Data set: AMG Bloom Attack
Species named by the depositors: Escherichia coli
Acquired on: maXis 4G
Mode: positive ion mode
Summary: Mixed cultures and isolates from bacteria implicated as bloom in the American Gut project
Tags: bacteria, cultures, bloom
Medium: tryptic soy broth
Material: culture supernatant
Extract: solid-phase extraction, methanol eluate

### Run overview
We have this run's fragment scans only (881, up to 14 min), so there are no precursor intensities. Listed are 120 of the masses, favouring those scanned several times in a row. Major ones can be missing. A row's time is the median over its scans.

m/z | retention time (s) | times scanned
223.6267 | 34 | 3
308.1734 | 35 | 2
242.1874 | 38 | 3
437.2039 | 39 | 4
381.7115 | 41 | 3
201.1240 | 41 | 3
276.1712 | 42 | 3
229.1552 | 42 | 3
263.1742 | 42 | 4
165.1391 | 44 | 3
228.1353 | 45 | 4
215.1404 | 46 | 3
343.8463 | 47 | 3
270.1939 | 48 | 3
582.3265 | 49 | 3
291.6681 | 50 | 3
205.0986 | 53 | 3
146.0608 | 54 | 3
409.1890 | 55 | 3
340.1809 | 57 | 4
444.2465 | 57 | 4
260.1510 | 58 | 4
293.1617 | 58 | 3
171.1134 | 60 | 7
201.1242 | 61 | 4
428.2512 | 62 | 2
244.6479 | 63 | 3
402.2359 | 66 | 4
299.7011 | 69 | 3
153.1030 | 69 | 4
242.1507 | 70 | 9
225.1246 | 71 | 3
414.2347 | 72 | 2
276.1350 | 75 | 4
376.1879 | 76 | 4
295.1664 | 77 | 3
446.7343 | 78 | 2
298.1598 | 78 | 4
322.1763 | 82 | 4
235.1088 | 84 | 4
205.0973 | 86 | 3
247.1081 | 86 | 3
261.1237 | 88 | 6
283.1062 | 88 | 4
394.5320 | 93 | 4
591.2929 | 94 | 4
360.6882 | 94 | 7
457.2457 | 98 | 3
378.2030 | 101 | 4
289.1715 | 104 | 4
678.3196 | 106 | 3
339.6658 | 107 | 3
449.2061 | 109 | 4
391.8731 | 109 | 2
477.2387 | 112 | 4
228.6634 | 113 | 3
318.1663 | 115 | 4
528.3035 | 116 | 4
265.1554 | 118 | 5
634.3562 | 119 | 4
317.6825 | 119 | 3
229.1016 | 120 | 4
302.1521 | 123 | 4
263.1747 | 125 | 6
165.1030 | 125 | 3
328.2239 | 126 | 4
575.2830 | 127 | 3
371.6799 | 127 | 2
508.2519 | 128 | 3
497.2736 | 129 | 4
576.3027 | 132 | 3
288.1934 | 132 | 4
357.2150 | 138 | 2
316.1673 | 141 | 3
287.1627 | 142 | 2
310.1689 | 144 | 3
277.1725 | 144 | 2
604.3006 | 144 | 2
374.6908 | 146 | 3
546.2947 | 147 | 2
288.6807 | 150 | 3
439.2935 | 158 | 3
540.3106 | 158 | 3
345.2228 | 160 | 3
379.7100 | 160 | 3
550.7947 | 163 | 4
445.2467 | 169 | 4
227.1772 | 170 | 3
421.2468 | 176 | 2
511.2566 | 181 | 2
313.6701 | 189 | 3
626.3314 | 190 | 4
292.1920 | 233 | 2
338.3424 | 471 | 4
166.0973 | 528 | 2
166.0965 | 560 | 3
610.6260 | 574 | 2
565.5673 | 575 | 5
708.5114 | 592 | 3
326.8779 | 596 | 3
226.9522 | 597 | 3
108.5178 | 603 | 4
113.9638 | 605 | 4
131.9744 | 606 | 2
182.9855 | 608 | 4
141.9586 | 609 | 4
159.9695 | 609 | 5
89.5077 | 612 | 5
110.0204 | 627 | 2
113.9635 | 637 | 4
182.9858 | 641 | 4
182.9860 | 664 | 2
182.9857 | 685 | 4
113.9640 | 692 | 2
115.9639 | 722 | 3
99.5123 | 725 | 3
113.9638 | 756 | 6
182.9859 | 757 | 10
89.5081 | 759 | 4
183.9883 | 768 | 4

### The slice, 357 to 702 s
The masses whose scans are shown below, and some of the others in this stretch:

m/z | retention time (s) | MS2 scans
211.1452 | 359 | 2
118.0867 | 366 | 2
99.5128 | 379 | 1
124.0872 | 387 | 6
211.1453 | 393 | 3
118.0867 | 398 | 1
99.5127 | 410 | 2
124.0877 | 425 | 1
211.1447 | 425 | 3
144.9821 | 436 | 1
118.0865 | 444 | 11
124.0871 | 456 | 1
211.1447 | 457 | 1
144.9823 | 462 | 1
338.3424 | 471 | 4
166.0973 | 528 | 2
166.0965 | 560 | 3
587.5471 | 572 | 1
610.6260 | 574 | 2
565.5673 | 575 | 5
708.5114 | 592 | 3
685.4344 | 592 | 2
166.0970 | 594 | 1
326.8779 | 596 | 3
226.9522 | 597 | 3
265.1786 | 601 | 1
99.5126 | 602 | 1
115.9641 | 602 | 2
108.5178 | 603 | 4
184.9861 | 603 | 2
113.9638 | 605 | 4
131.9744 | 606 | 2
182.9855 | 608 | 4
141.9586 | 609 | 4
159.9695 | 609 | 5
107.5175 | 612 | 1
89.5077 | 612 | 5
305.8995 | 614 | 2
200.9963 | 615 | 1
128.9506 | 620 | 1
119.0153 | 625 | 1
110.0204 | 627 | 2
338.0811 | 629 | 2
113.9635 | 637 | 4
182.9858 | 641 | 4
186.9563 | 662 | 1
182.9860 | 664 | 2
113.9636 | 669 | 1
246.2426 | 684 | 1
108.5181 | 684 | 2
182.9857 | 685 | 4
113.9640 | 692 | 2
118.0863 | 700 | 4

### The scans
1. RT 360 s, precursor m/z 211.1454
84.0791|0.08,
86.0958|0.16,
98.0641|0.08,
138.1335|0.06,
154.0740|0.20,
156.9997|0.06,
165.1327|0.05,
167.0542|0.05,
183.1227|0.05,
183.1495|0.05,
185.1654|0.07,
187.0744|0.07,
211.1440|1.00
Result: C11H19N2O2+; most likely C11H18N2O2 as [M+H]+. No structure assigned. Confidence 0.74. Likely class: Carboxylic acids and derivatives. This scan alone may not settle the call.
Assigned peaks: 211.1440 C11H19N2O2+ (precursor); 183.1495 C10H19N2O+ (CO lost); 86.0958 C5H12N+; 84.0791 C5H10N+
Chance of each structure for C11H18N2O2 [M+H]+: Cyclo(proline-leucine), CC(C)CC1NC(=O)C2CCCN2C1=O (0.20); CCCCC1NC(=O)C2CCCN2C1=O (0.03); not listed (0.77)

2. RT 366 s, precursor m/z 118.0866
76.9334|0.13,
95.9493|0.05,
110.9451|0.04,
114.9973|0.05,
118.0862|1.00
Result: Ion formula probably C5H12NO2+.

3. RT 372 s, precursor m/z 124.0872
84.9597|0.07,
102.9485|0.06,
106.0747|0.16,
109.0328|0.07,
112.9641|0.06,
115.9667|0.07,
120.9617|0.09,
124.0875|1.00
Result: Ion formula C6H10N3+; adduct and structure open. This scan alone may not settle the call.

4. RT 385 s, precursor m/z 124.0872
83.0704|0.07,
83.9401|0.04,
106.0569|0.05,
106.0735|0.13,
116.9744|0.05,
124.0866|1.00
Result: Ion formula probably C6H10N3+.

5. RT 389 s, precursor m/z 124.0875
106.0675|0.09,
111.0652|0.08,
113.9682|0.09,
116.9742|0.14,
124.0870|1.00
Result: Ion formula C6H10N3+; adduct and structure open. This scan alone may not settle the call.

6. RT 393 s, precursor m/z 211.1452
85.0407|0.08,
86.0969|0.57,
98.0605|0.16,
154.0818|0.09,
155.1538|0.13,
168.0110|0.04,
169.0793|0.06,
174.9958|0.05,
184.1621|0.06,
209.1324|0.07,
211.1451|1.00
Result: C11H19N2O2+; most likely C11H18N2O2 as [M+H]+. No structure assigned. Confidence 0.75.
Assigned peaks: 211.1451 C11H19N2O2+ (precursor); 155.1538 C9H19N2+ (C2O2 lost); 98.0605 C5H8NO+; 86.0969 C5H12N+; 85.0407 C3H5N2O+

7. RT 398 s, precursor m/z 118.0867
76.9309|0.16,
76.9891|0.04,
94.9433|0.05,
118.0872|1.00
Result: Ion formula probably C5H12NO2+.

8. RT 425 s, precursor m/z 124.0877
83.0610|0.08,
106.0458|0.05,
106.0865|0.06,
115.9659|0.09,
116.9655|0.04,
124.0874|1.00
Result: Ion formula C6H10N3+; adduct and structure open. This scan alone may not settle the call.

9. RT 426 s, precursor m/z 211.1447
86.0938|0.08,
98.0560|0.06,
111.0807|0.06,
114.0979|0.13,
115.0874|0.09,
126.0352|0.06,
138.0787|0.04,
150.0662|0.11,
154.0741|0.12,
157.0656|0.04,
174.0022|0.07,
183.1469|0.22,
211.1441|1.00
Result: C11H19N2O2+; most likely C11H18N2O2 as [M+H]+. No structure assigned. Confidence 0.79. Likely class: Carboxylic acids and derivatives.
Assigned peaks: 211.1441 C11H19N2O2+ (precursor); 183.1469 C10H19N2O+ (CO lost); 115.0874 C5H11N2O+ (C6H8O lost); 111.0807 C7H11O+
Chance of each structure for C11H18N2O2 [M+H]+: Cyclo(proline-leucine), CC(C)CC1NC(=O)C2CCCN2C1=O (0.21); CCCCC1NC(=O)C2CCCN2C1=O (0.03); not listed (0.76)

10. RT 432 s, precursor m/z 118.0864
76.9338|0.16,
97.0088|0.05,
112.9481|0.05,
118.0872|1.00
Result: Ion formula probably C5H12NO2+.

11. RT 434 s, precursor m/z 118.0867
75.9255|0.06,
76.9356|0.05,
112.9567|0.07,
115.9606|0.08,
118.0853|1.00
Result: Ion formula probably C5H12NO2+.

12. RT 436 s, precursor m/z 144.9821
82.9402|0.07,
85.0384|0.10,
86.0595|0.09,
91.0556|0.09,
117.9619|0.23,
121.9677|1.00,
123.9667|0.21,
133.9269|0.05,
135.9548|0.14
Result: Reads as inorganic or metal-containing ion. Confidence 0.80.

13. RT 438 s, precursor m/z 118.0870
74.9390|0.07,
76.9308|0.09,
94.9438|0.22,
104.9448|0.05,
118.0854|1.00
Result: Ion formula probably C5H12NO2+.

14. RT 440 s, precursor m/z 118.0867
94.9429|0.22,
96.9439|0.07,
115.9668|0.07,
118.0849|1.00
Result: Ion formula probably C5H12NO2+.

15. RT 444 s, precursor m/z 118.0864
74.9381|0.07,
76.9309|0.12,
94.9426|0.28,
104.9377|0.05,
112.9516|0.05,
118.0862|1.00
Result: Ion formula probably C5H12NO2+.

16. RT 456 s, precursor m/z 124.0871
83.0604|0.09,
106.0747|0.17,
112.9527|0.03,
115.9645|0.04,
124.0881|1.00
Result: Ion formula probably C6H10N3+.

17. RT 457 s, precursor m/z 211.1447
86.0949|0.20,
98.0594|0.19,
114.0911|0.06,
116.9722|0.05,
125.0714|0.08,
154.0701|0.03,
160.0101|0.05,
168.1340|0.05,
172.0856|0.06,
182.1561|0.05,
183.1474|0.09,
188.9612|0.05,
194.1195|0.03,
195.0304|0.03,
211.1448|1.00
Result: Tentatively Cyclo(proline-leucine), CC(C)CC1NC(=O)C2CCCN2C1=O or a related isomer (C11H18N2O2, [M+H]+). Confidence 0.63.
Assigned peaks: 211.1448 C11H19N2O2+ (precursor); 183.1474 C10H19N2O+ (CO lost); 125.0714 C6H9N2O+ (C5H10O lost); 114.0911 C6H12NO+ (C5H7NO lost); 98.0594 C5H8NO+; 86.0949 C5H12N+
Chance of each structure for C11H18N2O2 [M+H]+: Cyclo(proline-leucine), CC(C)CC1NC(=O)C2CCCN2C1=O (0.43); CCCCC1NC(=O)C2CCCN2C1=O (0.03); not listed (0.54)

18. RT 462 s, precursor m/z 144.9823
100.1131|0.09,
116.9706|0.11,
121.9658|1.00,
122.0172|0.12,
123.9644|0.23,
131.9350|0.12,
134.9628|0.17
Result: Reads as inorganic or metal-containing ion. Confidence 0.80.

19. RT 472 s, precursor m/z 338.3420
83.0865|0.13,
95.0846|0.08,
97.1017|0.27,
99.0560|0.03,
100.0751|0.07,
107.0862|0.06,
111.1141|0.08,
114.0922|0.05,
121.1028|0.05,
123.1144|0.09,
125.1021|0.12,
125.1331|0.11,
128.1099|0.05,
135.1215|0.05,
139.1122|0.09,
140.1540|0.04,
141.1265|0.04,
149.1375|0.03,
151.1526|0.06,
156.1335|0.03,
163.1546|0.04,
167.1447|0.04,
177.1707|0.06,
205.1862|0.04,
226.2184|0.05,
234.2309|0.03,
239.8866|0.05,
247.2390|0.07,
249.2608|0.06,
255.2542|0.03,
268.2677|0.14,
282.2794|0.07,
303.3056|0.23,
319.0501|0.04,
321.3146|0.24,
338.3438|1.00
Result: C22H44NO+; most likely C22H43NO as [M+H]+. No structure assigned. Confidence 0.82.
Assigned peaks: 338.3438 C22H44NO+ (precursor); 321.3146 C22H41O+ (NH3 lost); 303.3056 C22H39+ (H2O + NH3 lost); 282.2794 C18H36NO+ (C4H8 lost); 141.1265 C9H17O+; 139.1122 C9H15O+; 125.1331 C9H17+; 114.0922 C6H12NO+; 107.0862 C8H11+; 100.0751 C5H10NO+; 97.1017 C7H13+; 95.0846 C7H11+; 83.0865 C6H11+

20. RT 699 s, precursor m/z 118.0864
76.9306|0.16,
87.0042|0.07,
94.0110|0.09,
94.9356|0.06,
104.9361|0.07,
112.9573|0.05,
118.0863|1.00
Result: Ion formula probably C5H12NO2+.

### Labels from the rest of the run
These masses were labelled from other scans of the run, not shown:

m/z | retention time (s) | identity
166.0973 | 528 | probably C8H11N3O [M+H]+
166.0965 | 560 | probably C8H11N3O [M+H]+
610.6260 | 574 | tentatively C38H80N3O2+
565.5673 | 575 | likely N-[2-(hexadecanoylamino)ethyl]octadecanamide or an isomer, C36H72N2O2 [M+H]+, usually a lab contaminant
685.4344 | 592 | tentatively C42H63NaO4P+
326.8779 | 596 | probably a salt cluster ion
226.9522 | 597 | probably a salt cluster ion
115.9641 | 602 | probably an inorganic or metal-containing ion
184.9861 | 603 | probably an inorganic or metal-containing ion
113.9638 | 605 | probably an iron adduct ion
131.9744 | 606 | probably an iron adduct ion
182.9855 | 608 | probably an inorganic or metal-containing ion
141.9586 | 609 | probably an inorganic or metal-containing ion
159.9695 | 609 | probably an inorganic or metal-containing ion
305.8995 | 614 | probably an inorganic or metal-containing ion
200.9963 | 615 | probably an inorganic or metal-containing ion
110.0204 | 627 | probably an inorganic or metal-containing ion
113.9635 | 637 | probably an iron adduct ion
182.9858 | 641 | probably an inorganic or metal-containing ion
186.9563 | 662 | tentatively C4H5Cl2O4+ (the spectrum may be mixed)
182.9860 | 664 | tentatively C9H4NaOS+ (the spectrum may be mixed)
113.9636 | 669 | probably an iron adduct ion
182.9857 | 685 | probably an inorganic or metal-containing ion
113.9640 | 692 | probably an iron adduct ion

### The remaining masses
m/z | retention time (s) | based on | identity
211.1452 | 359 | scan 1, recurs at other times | probably C11H18N2O2 [M+H]+ (perhaps background, or a peak's tail)
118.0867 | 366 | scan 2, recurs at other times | tentatively C5H12NO2+ (perhaps background, or a peak's tail)
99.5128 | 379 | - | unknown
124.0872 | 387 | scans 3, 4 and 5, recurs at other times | probably C6H10N3+ (perhaps background, or a peak's tail)
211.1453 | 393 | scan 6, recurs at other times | probably C11H18N2O2 [M+H]+ (perhaps background, or a peak's tail)
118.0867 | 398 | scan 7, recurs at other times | tentatively C5H12NO2+ (perhaps background, or a peak's tail)
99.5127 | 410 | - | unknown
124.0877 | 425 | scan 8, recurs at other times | probably C6H10N3+ (perhaps background, or a peak's tail)
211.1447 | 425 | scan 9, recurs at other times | probably C11H18N2O2 [M+H]+ (perhaps background, or a peak's tail)
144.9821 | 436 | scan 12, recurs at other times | probably an inorganic or metal-containing ion (perhaps background, or a peak's tail)
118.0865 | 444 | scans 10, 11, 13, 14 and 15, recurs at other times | tentatively C5H12NO2+ (perhaps background, or a peak's tail)
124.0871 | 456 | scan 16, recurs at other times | tentatively C6H10N3+ (perhaps background, or a peak's tail)
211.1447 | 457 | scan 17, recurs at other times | tentatively Cyclo(proline-leucine) or an isomer, C11H18N2O2 [M+H]+ (perhaps background, or a peak's tail)
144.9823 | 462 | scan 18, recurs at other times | probably an inorganic or metal-containing ion (perhaps background, or a peak's tail)
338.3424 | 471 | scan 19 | probably C22H43NO [M+H]+
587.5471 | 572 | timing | probably [M+Na]+ of the molecule that gives 565.5673 (likely N-[2-(hexadecanoylamino)ethyl]octadecanamide or an isomer), usually a lab contaminant
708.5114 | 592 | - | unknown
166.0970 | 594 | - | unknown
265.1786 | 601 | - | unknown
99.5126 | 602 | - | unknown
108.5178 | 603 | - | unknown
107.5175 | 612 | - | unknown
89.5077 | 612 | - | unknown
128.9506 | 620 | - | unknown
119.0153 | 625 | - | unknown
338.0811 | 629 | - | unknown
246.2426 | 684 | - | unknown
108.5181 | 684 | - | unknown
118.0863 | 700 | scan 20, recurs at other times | tentatively C5H12NO2+ (perhaps background, or a peak's tail)

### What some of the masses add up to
- At 575 s, 2 masses probably come from one molecule, likely N-[2-(hexadecanoylamino)ethyl]octadecanamide or an isomer (C36H72N2O2), usually a lab contaminant: 565.5673 [M+H]+ and 587.5471 [M+Na]+.